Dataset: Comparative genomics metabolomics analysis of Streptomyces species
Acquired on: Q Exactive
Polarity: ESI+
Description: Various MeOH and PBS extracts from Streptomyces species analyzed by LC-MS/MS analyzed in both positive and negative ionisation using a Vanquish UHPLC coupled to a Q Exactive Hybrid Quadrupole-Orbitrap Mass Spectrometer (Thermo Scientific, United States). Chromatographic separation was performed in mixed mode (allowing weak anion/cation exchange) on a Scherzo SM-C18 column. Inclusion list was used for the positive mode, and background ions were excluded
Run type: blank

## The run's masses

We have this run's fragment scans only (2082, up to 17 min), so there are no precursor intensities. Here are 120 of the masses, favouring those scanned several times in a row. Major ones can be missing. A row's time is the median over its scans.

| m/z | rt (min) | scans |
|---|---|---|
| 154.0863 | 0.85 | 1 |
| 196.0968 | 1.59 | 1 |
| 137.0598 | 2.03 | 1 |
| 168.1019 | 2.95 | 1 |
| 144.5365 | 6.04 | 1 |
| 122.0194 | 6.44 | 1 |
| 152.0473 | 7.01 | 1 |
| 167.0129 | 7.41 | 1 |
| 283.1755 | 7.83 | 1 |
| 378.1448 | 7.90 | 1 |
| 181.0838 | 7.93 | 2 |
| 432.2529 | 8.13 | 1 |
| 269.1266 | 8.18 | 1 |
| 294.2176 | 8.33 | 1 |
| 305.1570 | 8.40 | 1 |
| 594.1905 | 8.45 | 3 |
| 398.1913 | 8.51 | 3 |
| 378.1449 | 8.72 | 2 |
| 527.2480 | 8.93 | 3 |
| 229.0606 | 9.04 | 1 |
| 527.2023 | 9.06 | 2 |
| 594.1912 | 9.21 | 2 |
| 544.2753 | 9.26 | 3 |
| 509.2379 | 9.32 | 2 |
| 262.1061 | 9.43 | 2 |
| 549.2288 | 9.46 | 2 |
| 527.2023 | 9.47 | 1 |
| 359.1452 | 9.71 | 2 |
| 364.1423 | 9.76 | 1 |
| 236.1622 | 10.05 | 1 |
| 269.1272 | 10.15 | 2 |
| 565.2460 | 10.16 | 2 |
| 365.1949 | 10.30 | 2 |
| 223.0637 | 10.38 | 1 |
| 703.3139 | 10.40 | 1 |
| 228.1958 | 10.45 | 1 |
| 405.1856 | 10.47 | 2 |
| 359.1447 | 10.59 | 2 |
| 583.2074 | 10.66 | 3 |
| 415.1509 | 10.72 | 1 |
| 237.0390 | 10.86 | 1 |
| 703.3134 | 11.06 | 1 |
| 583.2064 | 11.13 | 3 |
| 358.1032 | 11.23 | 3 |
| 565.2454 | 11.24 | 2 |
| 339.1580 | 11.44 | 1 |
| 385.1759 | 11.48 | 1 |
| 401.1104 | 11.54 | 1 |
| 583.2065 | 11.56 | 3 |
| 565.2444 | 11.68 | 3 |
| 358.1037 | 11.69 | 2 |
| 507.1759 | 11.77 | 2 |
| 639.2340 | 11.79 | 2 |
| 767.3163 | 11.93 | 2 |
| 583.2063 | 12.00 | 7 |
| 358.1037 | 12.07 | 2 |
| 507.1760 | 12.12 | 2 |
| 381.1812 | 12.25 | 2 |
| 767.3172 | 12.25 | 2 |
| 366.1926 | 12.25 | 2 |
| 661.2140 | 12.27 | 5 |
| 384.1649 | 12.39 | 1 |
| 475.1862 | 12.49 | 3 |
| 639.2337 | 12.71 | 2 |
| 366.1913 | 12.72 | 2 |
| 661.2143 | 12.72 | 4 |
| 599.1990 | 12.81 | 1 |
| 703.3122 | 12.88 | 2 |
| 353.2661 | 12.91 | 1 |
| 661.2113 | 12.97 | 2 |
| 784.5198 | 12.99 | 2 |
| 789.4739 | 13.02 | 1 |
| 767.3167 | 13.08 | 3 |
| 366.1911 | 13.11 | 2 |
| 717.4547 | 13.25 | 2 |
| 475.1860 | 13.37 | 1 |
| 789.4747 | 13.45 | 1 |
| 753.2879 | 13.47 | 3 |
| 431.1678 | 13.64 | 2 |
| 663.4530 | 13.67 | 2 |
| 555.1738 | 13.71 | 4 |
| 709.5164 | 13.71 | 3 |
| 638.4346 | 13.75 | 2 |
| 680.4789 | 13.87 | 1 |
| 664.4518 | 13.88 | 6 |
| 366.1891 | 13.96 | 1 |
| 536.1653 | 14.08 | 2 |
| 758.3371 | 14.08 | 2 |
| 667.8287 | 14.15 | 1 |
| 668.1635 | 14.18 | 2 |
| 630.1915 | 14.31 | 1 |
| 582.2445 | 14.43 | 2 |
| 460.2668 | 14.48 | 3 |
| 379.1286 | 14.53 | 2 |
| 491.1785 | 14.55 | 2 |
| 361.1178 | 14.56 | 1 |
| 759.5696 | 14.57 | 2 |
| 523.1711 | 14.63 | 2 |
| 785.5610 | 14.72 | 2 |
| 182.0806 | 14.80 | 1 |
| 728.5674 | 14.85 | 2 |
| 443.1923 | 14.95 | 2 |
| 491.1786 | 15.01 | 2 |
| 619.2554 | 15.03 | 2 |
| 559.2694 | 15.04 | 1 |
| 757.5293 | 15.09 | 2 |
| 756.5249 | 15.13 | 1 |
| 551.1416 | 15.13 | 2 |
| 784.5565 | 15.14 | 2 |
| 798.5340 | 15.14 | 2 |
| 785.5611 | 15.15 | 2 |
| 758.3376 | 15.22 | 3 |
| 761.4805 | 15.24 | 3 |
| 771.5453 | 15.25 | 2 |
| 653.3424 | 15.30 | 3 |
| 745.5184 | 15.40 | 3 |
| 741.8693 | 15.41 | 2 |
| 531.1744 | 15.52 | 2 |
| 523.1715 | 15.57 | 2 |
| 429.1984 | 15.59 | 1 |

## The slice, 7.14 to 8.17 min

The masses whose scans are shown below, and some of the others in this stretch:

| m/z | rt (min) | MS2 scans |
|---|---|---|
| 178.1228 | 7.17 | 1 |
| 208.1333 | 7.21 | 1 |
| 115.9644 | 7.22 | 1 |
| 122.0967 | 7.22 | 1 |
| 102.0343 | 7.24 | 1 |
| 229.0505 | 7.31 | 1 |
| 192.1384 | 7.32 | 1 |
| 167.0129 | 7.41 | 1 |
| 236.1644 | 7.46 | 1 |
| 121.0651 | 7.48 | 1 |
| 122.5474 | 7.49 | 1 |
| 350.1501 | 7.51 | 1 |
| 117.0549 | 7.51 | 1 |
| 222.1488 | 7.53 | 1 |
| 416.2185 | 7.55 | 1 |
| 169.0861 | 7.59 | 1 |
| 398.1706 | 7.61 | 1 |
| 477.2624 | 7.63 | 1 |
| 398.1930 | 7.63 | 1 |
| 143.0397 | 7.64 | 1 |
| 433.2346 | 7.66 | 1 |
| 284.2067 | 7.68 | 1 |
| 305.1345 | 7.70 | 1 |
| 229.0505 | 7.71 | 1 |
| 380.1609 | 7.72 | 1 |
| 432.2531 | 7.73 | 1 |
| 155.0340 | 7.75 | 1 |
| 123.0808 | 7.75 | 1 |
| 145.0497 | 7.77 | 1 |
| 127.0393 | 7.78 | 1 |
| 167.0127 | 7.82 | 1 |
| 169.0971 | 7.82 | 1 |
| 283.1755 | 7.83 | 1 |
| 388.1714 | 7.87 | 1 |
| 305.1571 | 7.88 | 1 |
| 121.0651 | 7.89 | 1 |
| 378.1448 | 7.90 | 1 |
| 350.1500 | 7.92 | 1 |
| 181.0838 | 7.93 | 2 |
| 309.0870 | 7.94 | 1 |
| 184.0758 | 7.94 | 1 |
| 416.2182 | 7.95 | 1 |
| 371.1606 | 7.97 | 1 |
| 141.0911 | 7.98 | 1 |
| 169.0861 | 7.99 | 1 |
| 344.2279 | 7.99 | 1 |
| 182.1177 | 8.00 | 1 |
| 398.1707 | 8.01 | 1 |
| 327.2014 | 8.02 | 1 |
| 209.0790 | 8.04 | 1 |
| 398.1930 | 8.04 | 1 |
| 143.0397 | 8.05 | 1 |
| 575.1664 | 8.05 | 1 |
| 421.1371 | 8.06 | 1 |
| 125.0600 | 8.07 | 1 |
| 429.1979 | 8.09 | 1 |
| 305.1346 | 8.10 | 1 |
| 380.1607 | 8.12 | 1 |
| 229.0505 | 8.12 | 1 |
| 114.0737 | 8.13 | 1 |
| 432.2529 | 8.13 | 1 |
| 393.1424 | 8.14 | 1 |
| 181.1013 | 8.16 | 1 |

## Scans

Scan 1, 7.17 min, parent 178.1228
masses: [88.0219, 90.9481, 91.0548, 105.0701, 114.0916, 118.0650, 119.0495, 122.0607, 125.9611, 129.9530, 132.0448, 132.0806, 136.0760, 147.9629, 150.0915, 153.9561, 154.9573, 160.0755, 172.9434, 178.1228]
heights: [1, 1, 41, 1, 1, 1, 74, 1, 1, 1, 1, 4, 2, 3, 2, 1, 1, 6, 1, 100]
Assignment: The ion is C11H16NO+. (p = 1.00).
Ranked candidates for C11H16NO [M]+: [(E)-2-(4-hydroxyphenyl)ethenyl]-trimethylazanium, C[N+](C)(C)C=Cc1ccc(O)cc1: 12%; trimethyl(phenacyl)azanium, C[N+](C)(C)CC(=O)c1ccccc1: 10%; trimethyl-(4-methylbenzoyl)azanium, Cc1ccc(C(=O)[N+](C)(C)C)cc1: 6%; (2-formylphenyl)methyl-trimethylazanium, C[N+](C)(C)Cc1ccccc1C=O: 5%; other: 67%
Peak formulas, by exact mass: 178.1228 C11H16NO+ (precursor); 132.0806 C9H10N+ (C2H6O lost); 119.0495 C8H7O+ (C3H9N lost); 91.0548 C7H7+ (C4H9NO lost)

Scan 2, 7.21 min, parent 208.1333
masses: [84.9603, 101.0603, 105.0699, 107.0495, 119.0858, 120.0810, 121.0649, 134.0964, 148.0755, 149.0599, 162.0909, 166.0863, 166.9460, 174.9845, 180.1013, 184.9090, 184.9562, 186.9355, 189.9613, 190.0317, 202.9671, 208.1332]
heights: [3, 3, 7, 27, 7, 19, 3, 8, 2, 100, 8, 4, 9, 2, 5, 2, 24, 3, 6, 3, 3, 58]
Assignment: The ion is C12H18NO2+. (p = 0.99).
Ranked candidates: C[N+](C)(C)Cc1ccc(CC(=O)O)cc1 as [M]+ (in silico): 10%; Phenylalanine betaine, C[N+](C)(C)C(Cc1ccccc1)C(=O)[O-] as [M]+: 5%; other: 85%
Peak formulas, by exact mass: 208.1332 C12H18NO2+ (precursor); 162.0909 C10H12NO+ (C2H6O lost); 149.0599 C9H9O2+ (C3H9N lost); 134.0964 C9H12N+ (C3H6O2 lost); 120.0810 C8H10N+ (C4H8O2 lost); 119.0858 C9H11+ (C3H7NO2 lost); 107.0495 C7H7O+ (C5H11NO lost); 105.0699 C8H9+ (C4H9NO2 lost)

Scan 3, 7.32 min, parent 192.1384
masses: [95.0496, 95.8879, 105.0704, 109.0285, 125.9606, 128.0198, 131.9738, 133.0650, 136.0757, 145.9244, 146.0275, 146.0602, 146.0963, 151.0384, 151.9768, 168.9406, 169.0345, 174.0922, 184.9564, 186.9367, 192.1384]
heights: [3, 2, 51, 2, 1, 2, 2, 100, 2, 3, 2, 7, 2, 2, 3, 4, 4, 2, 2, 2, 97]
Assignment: The ion is C12H18NO+. (p = 1.00).
Ranked candidates for C12H18NO [M]+: (4-acetylphenyl)methyl-trimethylazanium, CC(=O)c1ccc(C[N+](C)(C)C)cc1: 41%; other: 59%
Peak formulas, by exact mass: 192.1384 C12H18NO+ (precursor); 133.0650 C9H9O+ (C3H9N lost); 105.0704 C8H9+ (C4H9NO lost)

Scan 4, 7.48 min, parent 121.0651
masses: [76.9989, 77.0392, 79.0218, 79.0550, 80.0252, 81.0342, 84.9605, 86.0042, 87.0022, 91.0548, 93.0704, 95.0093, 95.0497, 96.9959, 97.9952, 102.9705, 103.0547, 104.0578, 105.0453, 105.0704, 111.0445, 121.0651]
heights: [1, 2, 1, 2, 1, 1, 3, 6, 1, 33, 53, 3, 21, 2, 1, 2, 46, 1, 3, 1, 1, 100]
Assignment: The ion is C8H9O+. (p = 1.00).
Peak formulas, by exact mass: 121.0651 C8H9O+ (precursor); 103.0547 C8H7+ (H2O lost); 95.0497 C6H7O+ (C2H2 lost); 93.0704 C7H9+ (CO lost); 91.0548 C7H7+ (CH2O lost); 79.0550 C6H7+ (C2H2O lost)

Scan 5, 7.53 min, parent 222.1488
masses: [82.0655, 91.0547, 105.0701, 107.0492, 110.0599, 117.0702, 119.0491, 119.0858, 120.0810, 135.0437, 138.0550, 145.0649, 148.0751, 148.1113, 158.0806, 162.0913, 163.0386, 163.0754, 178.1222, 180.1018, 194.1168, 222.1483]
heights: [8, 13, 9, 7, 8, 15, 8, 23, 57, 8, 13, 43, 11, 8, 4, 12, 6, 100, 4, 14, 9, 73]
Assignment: The ion is C13H20NO2+. (p = 0.99).
Peak formulas, by exact mass: 222.1483 C13H20NO2+ (precursor); 180.1018 C10H14NO2+ (C3H6 lost); 163.0754 C10H11O2+ (C3H9N lost); 162.0913 C10H12NO+ (C3H8O lost); 145.0649 C10H9O+; 138.0550 C7H8NO2+ (C6H12 lost); 135.0437 C8H7O2+ (C5H13N lost); 120.0810 C8H10N+ (C5H10O2 lost); 119.0858 C9H11+ (C4H9NO2 lost); 119.0491 C8H7O+ (C5H13NO lost); 117.0702 C9H9+ (C4H11NO2 lost); 110.0599 C6H8NO+ (C7H12O lost); 107.0492 C7H7O+ (C6H13NO lost); 105.0701 C8H9+ (C5H11NO2 lost); 91.0547 C7H7+ (C6H13NO2 lost); 82.0655 C5H8N+ (C8H12O2 lost)

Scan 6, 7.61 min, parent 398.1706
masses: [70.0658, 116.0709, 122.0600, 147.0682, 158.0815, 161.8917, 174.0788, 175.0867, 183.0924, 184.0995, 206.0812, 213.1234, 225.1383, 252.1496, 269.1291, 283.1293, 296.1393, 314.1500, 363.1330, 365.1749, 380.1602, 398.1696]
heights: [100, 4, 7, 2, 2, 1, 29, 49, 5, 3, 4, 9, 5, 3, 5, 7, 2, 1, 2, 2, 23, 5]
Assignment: Ion formula probably C21H24N3O5+. (p = 0.74).
Peak formulas, by exact mass: 398.1696 C21H24N3O5+ (precursor); 380.1602 C21H22N3O4+ (H2O lost); 283.1293 C13H19N2O5+ (C8H5N lost); 269.1291 C16H17N2O2+ (C5H7NO3 lost); 225.1383 C15H17N2+ (C6H7NO5 lost); 213.1234 C10H17N2O3+ (C11H7NO2 lost); 206.0812 C11H12NO3+ (C10H12N2O2 lost); 183.0924 C12H11N2+; 175.0867 C10H11N2O+; 174.0788 C10H10N2O+•; 122.0600 C7H8NO+; 70.0658 C4H8N+

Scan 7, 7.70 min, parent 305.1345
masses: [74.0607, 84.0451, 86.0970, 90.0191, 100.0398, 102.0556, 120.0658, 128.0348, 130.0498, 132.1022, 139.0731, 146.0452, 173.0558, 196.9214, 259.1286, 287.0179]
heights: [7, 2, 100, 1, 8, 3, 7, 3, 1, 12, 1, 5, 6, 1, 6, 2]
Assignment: Likely formula C12H20N2O7 ([M+H]+, ion C12H21N2O7+). (p = 0.97). Class: Carboxylic acids and derivatives.
Peak formulas, by exact mass: 259.1286 C11H19N2O5+ (CH2O2 lost); 173.0558 C6H9N2O4+ (C6H12O3 lost); 146.0452 C5H8NO4+ (C7H13NO3 lost); 132.1022 C6H14NO2+ (C6H7NO5 lost); 120.0658 C4H10NO3+ (C8H11NO4 lost); 100.0398 C4H6NO2+; 86.0970 C5H12N+; 74.0607 C3H8NO+

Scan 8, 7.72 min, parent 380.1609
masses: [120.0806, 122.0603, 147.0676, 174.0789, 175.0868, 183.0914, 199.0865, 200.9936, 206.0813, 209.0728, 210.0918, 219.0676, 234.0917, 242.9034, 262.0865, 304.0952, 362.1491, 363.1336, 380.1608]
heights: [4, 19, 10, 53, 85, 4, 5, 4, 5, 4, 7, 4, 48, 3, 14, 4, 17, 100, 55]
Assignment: Likely formula C21H21N3O4 ([M+H]+, ion C21H22N3O4+). (p = 0.97).
Peak formulas, by exact mass: 380.1608 C21H22N3O4+ (precursor); 363.1336 C21H19N2O4+ (NH3 lost); 262.0865 C17H12NO2+ (C4H10N2O2 lost); 234.0917 C16H12NO+ (C5H10N2O3 lost); 210.0918 C14H12NO+ (C7H10N2O3 lost); 206.0813 C11H12NO3+ (C10H10N2O lost); 199.0865 C12H11N2O+ (C9H11NO3 lost); 183.0914 C12H11N2+ (C9H11NO4 lost); 175.0868 C10H11N2O+; 174.0789 C10H10N2O+•; 147.0676 C9H9NO+•; 122.0603 C7H8NO+

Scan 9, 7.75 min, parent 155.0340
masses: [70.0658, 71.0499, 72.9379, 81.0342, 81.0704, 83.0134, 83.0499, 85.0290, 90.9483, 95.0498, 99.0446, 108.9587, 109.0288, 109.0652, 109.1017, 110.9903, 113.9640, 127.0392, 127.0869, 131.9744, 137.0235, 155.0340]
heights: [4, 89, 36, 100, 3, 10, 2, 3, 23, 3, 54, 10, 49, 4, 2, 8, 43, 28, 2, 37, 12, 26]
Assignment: Level 3: C7H6O4 | [M+H]+ | patulin or isomer | O=C1C=C2C(=CCOC2O)O1. Compound class: Organoheterocyclic compounds / Pyrans.
Peak formulas, by exact mass: 155.0340 C7H7O4+ (precursor); 137.0235 C7H5O3+ (H2O lost); 127.0392 C6H7O3+ (CO lost); 109.0288 C6H5O2+ (CH2O2 lost); 99.0446 C5H7O2+ (C2O2 lost); 85.0290 C4H5O2+ (C3H2O2 lost); 83.0499 C5H7O+ (C2O3 lost); 83.0134 C4H3O2+ (C3H4O2 lost); 81.0342 C5H5O+ (C2H2O3 lost); 71.0499 C4H7O+ (C3O3 lost)

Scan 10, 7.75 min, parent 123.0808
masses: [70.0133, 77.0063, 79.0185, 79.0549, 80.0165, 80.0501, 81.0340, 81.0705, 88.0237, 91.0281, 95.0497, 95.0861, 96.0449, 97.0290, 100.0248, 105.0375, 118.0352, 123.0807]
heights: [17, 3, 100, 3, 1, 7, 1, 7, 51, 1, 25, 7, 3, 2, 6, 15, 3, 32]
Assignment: Likely formula C8H10O ([M+H]+, ion C8H11O+). (p = 0.93).
Peak formulas, by exact mass: 123.0807 C8H11O+ (precursor); 95.0861 C7H11+ (CO lost); 95.0497 C6H7O+ (C2H4 lost); 81.0705 C6H9+ (C2H2O lost); 79.0185 C5H3O+ (C3H8 lost)

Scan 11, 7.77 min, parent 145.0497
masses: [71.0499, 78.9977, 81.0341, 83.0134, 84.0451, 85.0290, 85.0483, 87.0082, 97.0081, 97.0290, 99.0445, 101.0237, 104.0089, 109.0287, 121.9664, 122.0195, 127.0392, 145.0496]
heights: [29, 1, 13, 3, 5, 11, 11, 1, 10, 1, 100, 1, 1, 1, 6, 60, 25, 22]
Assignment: The ion is C6H9O4+. (p = 1.00).
Peak formulas, by exact mass: 145.0496 C6H9O4+ (precursor); 127.0392 C6H7O3+ (H2O lost); 99.0445 C5H7O2+ (CH2O2 lost); 85.0290 C4H5O2+ (C2H4O2 lost); 81.0341 C5H5O+ (CH2O2 + H2O lost); 71.0499 C4H7O+ (C2H2O3 lost)

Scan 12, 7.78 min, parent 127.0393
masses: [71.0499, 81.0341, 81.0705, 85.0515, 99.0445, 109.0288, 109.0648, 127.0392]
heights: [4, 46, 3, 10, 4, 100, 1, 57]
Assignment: The ion is C6H7O3+. Possibly formed in the source. (p = 1.00).
Peak formulas, by exact mass: 127.0392 C6H7O3+ (precursor); 109.0288 C6H5O2+ (H2O lost); 81.0341 C5H5O+ (CH2O2 lost); 71.0499 C4H7O+ (C2O2 lost)

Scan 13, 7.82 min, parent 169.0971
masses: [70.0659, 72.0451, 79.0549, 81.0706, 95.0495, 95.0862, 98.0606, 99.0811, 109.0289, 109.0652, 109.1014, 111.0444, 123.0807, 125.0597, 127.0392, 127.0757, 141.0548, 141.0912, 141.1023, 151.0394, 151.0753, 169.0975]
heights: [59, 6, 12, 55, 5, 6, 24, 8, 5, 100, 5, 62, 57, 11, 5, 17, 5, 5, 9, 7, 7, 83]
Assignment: The ion is C8H13N2O2+. (p = 0.99).
Peak formulas, by exact mass: 169.0975 C8H13N2O2+ (precursor); 141.1023 C7H13N2O+ (CO lost); 127.0757 C7H11O2+ (CH2N2 lost); 125.0597 C7H9O2+ (CH4N2 lost); 111.0444 C6H7O2+ (C2H6N2 lost); 109.0652 C7H9O+ (CH4N2O lost); 109.0289 C6H5O2+ (C2H8N2 lost); 99.0811 C6H11O+ (C2H2N2O lost); 98.0606 C5H8NO+ (C3H5NO lost); 95.0862 C7H11+ (CH2N2O2 lost); 95.0495 C6H7O+ (C2H6N2O lost); 81.0706 C6H9+ (C2H4N2O2 lost); 79.0549 C6H7+ (C2H6N2O2 lost); 72.0451 C3H6NO+ (C5H7NO lost); 70.0659 C4H8N+ (C4H5NO2 lost)

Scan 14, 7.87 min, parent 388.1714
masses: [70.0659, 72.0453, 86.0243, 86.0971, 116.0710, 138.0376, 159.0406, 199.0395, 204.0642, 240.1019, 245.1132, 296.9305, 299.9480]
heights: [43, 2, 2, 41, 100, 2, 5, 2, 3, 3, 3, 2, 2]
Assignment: Likely formula C16H25N3O8 ([M+H]+, ion C16H26N3O8+). (p = 0.99). Class: Carboxylic acids and derivatives.
Peak formulas, by exact mass: 159.0406 C5H7N2O4+; 116.0710 C5H10NO2+; 86.0971 C5H12N+; 70.0659 C4H8N+

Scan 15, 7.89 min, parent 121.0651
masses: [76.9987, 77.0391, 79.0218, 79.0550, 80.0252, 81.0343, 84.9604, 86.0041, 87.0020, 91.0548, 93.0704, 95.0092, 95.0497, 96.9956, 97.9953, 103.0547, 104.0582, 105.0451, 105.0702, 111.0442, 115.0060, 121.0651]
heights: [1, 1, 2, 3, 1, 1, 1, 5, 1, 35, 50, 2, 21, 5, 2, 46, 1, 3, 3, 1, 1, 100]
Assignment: The ion is C8H9O+. (p = 1.00). Class: Benzene and substituted derivatives.
Peak formulas, by exact mass: 121.0651 C8H9O+ (precursor); 103.0547 C8H7+ (H2O lost); 95.0497 C6H7O+ (C2H2 lost); 93.0704 C7H9+ (CO lost); 91.0548 C7H7+ (CH2O lost); 79.0550 C6H7+ (C2H2O lost)

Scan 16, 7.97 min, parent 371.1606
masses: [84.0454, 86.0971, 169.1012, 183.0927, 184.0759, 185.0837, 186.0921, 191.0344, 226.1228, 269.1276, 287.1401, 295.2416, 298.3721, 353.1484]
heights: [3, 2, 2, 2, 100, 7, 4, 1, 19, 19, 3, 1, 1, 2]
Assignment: Formula candidates: C20H23N2O5+ 0.78. The first would be C20H22N2O5 as [M+H]+. Assuming C20H23N2O5+: fragment formulas: 226.1228 C15H16NO+, 184.0759 C12H10NO+. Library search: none.

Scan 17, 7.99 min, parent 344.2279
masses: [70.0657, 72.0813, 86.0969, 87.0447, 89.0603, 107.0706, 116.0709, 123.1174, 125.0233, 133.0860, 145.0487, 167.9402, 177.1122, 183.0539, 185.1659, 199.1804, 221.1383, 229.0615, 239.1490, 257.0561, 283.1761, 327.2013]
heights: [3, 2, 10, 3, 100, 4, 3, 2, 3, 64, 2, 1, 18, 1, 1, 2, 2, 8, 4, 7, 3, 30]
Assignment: Best structure, with high confidence: heptaethylene glycol, OCCOCCOCCOCCOCCOCCOCCO (C14H30O8, [M+NH4]+). (p = 0.94). Class: Organooxygen compounds.
Ranked candidates for C14H30O8 [M+NH4]+: heptaethylene glycol, OCCOCCOCCOCCOCCOCCOCCO: 94%; other: 6%
Peak formulas, by exact mass: 327.2013 C14H31O8+ (NH3 lost); 239.1490 C10H23O6+ (C4H11NO2 lost); 177.1122 C8H17O4+; 133.0860 C6H13O3+; 89.0603 C4H9O2+

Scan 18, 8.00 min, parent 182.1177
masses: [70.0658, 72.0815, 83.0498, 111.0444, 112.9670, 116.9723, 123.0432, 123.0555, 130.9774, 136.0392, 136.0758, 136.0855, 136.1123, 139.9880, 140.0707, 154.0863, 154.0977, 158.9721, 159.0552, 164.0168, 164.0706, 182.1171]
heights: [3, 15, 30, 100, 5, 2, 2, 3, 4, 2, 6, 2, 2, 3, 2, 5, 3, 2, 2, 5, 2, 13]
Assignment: Likely formula C10H15NO2 ([M+H]+, ion C10H16NO2+). (p = 0.85).
Ranked candidates for C10H15NO2 [M+H]+: 5-(1-Pyrrolidinylmethyl)-2-furanmethanol, OCc1ccc(CN2CCCC2)o1: 9%; [5-[(but-3-enylamino)methyl]furan-2-yl]methanol, C=CCCNCc1ccc(CO)o1: 9%; other: 82%
Peak formulas, by exact mass: 182.1171 C10H16NO2+ (precursor); 154.0863 C8H12NO2+ (C2H4 lost); 136.0758 C8H10NO+ (C2H6O lost); 111.0444 C6H7O2+ (C4H9N lost); 83.0498 C5H7O+ (C5H9NO lost); 72.0815 C4H10N+ (C6H6O2 lost)

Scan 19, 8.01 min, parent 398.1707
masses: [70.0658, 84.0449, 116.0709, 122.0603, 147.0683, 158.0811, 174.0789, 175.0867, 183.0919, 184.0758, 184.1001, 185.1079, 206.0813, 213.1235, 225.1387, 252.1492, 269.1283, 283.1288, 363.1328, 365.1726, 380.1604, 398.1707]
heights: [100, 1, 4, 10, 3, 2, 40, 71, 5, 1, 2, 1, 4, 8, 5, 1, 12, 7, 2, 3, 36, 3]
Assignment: Ion formula probably C21H24N3O5+. (p = 0.74).
Peak formulas, by exact mass: 398.1707 C21H24N3O5+ (precursor); 380.1604 C21H22N3O4+ (H2O lost); 283.1288 C13H19N2O5+ (C8H5N lost); 269.1283 C16H17N2O2+ (C5H7NO3 lost); 225.1387 C15H17N2+ (C6H7NO5 lost); 213.1235 C10H17N2O3+ (C11H7NO2 lost); 206.0813 C11H12NO3+ (C10H12N2O2 lost); 183.0919 C12H11N2+; 175.0867 C10H11N2O+; 174.0789 C10H10N2O+•; 122.0603 C7H8NO+; 116.0709 C5H10NO2+; 70.0658 C4H8N+

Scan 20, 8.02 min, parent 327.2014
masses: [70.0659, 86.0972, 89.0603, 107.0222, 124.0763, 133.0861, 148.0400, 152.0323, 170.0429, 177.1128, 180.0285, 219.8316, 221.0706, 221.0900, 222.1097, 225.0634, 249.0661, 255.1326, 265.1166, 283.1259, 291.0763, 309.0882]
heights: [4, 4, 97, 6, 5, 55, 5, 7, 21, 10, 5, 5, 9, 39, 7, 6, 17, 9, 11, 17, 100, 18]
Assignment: Comes out with scan 17, and together they fit one molecule, C14H30O8, as [M+NH4]+ there and [M+H]+ here. So this ion is probably C14H31O8+.

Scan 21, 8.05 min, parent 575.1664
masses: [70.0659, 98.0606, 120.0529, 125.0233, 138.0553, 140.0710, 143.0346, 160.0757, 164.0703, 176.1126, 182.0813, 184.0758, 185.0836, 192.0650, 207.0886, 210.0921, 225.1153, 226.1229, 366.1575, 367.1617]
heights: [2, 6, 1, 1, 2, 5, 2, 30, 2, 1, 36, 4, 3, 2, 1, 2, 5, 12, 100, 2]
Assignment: Small ions: 140.0710 C7H10NO2+, 98.0606 C5H8NO+. Formula: undetermined. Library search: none.

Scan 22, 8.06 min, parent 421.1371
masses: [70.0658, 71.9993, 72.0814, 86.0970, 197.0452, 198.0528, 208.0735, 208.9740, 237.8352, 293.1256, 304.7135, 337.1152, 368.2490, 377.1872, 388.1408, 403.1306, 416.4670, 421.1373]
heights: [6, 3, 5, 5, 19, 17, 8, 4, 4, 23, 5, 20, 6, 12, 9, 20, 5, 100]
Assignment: Ion formula probably C21H22N2NaO6+. (p = 0.77).
Peak formulas, by exact mass: 421.1373 C21H22N2NaO6+ (precursor); 293.1256 C15H19NO5+•; 208.0735 C12H11NNaO+; 198.0528 C10H9NNaO2+; 197.0452 C9H9O5+; 86.0970 C5H12N+; 72.0814 C4H10N+; 70.0658 C4H8N+

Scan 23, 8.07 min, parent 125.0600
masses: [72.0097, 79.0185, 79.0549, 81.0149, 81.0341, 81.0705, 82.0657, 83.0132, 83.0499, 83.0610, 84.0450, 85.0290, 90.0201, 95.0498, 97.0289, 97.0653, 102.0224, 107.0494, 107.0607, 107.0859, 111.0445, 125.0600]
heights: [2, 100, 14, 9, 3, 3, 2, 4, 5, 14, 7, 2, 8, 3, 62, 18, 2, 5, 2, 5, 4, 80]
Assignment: The ion is C7H9O2+. (p = 1.00).
Peak formulas, by exact mass: 125.0600 C7H9O2+ (precursor); 111.0445 C6H7O2+ (CH2 lost); 107.0494 C7H7O+ (H2O lost); 97.0653 C6H9O+ (CO lost); 97.0289 C5H5O2+ (C2H4 lost); 83.0499 C5H7O+ (C2H2O lost); 79.0549 C6H7+ (CH2O2 lost); 79.0185 C5H3O+ (C2H6O lost)

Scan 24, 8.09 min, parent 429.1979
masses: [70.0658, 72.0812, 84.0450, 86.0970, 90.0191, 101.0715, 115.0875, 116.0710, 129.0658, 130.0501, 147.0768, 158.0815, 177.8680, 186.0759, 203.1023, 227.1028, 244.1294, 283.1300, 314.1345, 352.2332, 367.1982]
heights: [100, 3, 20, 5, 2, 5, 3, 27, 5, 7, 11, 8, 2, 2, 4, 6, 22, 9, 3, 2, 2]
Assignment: Likely formula C18H28N4O8 ([M+H]+, ion C18H29N4O8+). (p = 1.00). Class: Carboxylic acids and derivatives.
Peak formulas, by exact mass: 283.1300 C13H19N2O5+ (C5H10N2O3 lost); 244.1294 C10H18N3O4+ (C8H11NO4 lost); 227.1028 C10H15N2O4+; 158.0815 C7H12NO3+; 147.0768 C5H11N2O3+; 130.0501 C5H8NO3+; 129.0658 C5H9N2O2+; 116.0710 C5H10NO2+; 101.0715 C4H9N2O+; 86.0970 C5H12N+; 84.0450 C4H6NO+; 70.0658 C4H8N+

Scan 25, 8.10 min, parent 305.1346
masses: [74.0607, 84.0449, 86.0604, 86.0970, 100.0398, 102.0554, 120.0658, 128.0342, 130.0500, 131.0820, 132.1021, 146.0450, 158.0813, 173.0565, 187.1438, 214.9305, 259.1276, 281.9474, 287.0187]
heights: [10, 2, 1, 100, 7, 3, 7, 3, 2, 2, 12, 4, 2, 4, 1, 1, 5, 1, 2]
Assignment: Likely formula C12H20N2O7 ([M+H]+, ion C12H21N2O7+). (p = 0.97). Class: Carboxylic acids and derivatives.
Peak formulas, by exact mass: 173.0565 C6H9N2O4+ (C6H12O3 lost); 146.0450 C5H8NO4+ (C7H13NO3 lost); 132.1021 C6H14NO2+ (C6H7NO5 lost); 120.0658 C4H10NO3+ (C8H11NO4 lost); 100.0398 C4H6NO2+; 86.0970 C5H12N+; 74.0607 C3H8NO+

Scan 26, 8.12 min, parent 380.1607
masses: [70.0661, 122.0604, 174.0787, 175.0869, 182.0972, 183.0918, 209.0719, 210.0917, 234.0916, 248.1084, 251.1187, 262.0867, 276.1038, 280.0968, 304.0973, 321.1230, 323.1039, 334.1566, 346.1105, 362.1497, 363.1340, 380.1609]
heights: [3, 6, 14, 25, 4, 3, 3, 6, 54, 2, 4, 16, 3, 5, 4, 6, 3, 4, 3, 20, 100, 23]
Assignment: Likely formula C21H21N3O4 ([M+H]+, ion C21H22N3O4+). (p = 0.95).
Peak formulas, by exact mass: 380.1609 C21H22N3O4+ (precursor); 363.1340 C21H19N2O4+ (NH3 lost); 362.1497 C21H20N3O3+ (H2O lost); 280.0968 C17H14NO3+ (C4H8N2O lost); 262.0867 C17H12NO2+ (C4H10N2O2 lost); 234.0916 C16H12NO+ (C5H10N2O3 lost); 210.0917 C14H12NO+ (C7H10N2O3 lost); 182.0972 C13H12N+ (C8H10N2O4 lost); 175.0869 C10H11N2O+; 174.0787 C10H10N2O+•; 122.0604 C7H8NO+

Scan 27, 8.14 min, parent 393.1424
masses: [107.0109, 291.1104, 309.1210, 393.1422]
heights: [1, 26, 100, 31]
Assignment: Likely formula C20H22N2O5 ([M+Na]+, ion C20H22N2NaO5+). (p = 0.70). Class: Isoindoles and derivatives.
Ranked candidates for C20H22N2O5 [M+Na]+: Speradine D, CC(=O)CC(=O)N1C(=O)C2C(Cc3cccc4c3C2(O)C(=O)N4C)C1(C)C: 46%; other: 54%
Peak formulas, by exact mass: 393.1422 C20H22N2NaO5+ (precursor); 309.1210 C16H18N2NaO3+ (C4H4O2 lost); 291.1104 C16H16N2NaO2+ (C4H6O3 lost)

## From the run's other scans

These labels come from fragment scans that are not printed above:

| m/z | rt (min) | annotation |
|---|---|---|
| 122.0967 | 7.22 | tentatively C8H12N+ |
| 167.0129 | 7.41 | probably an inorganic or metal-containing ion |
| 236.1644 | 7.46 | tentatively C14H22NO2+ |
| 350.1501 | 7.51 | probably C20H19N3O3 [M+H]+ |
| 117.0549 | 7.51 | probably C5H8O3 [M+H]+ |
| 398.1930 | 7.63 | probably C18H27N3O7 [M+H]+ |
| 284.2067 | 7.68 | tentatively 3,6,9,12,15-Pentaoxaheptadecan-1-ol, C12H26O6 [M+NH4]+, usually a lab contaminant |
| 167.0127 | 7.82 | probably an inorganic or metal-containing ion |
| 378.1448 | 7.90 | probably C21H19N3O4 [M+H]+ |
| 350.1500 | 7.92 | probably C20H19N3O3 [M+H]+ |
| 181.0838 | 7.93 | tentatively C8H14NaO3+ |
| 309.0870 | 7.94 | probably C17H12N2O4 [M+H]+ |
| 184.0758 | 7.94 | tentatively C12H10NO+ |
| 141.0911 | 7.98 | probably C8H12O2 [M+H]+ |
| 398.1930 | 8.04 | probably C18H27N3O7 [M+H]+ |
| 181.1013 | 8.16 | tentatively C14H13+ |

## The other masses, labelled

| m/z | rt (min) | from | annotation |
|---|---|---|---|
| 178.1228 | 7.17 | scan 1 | C11H16NO+ |
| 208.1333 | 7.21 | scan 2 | C12H18NO2+ |
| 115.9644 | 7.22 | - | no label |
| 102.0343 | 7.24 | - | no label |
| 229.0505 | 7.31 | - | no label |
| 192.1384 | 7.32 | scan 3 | C12H18NO+ |
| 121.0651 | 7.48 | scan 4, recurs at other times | C8H9O+ (perhaps background, or a peak's tail) |
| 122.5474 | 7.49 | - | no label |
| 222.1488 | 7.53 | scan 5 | C13H20NO2+ |
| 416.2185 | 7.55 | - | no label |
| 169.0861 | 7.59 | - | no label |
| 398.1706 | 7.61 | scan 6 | tentatively C21H24N3O5+ |
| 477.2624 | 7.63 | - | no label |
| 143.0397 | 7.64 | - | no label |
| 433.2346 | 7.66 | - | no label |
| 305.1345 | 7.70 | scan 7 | probably C12H20N2O7 [M+H]+ |
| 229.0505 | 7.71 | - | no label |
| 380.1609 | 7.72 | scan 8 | probably C21H21N3O4 [M+H]+ |
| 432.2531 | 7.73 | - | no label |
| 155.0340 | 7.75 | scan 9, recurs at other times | tentatively patulin or an isomer, C7H6O4 [M+H]+ (perhaps background, or a peak's tail) |
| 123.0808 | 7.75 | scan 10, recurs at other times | probably C8H10O [M+H]+ (perhaps background, or a peak's tail) |
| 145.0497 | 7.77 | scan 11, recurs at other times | C6H9O4+ (perhaps background, or a peak's tail) |
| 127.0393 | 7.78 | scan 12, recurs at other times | C6H7O3+ (perhaps background, or a peak's tail) |
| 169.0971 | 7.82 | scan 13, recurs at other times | C8H13N2O2+ (perhaps background, or a peak's tail) |
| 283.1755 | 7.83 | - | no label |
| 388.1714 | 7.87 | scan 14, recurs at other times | probably C16H25N3O8 [M+H]+ (perhaps background, or a peak's tail) |
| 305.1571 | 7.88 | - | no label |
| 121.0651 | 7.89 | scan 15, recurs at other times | C8H9O+ (perhaps background, or a peak's tail) |
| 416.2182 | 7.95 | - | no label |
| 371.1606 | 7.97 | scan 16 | no label |
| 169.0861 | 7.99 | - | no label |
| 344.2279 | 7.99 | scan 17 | heptaethylene glycol, C14H30O8 [M+NH4]+, usually a lab contaminant |
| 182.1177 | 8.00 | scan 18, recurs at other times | probably C10H15NO2 [M+H]+ (perhaps background, or a peak's tail) |
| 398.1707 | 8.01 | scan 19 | tentatively C21H24N3O5+ |
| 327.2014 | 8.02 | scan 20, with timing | probably [M+H]+ of the molecule that gives 344.2279 (heptaethylene glycol), usually a lab contaminant |
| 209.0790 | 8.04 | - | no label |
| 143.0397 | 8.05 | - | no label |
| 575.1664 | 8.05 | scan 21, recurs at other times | no label (perhaps background, or a peak's tail) |
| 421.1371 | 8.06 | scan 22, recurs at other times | tentatively C21H22N2NaO6+ (perhaps background, or a peak's tail) |
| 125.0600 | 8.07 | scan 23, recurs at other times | C7H9O2+ (perhaps background, or a peak's tail) |
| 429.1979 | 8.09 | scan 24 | probably C18H28N4O8 [M+H]+ |
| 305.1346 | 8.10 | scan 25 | probably C12H20N2O7 [M+H]+ |
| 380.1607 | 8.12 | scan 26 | probably C21H21N3O4 [M+H]+ |
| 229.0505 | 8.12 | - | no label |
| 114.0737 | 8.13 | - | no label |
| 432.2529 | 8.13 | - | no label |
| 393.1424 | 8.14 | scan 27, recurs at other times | probably C20H22N2O5 [M+Na]+ (perhaps background, or a peak's tail) |

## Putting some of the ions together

- At 7.99 min, 2 masses probably come from one molecule, heptaethylene glycol (C14H30O8), usually a lab contaminant: 344.2279 [M+NH4]+ and 327.2014 [M+H]+.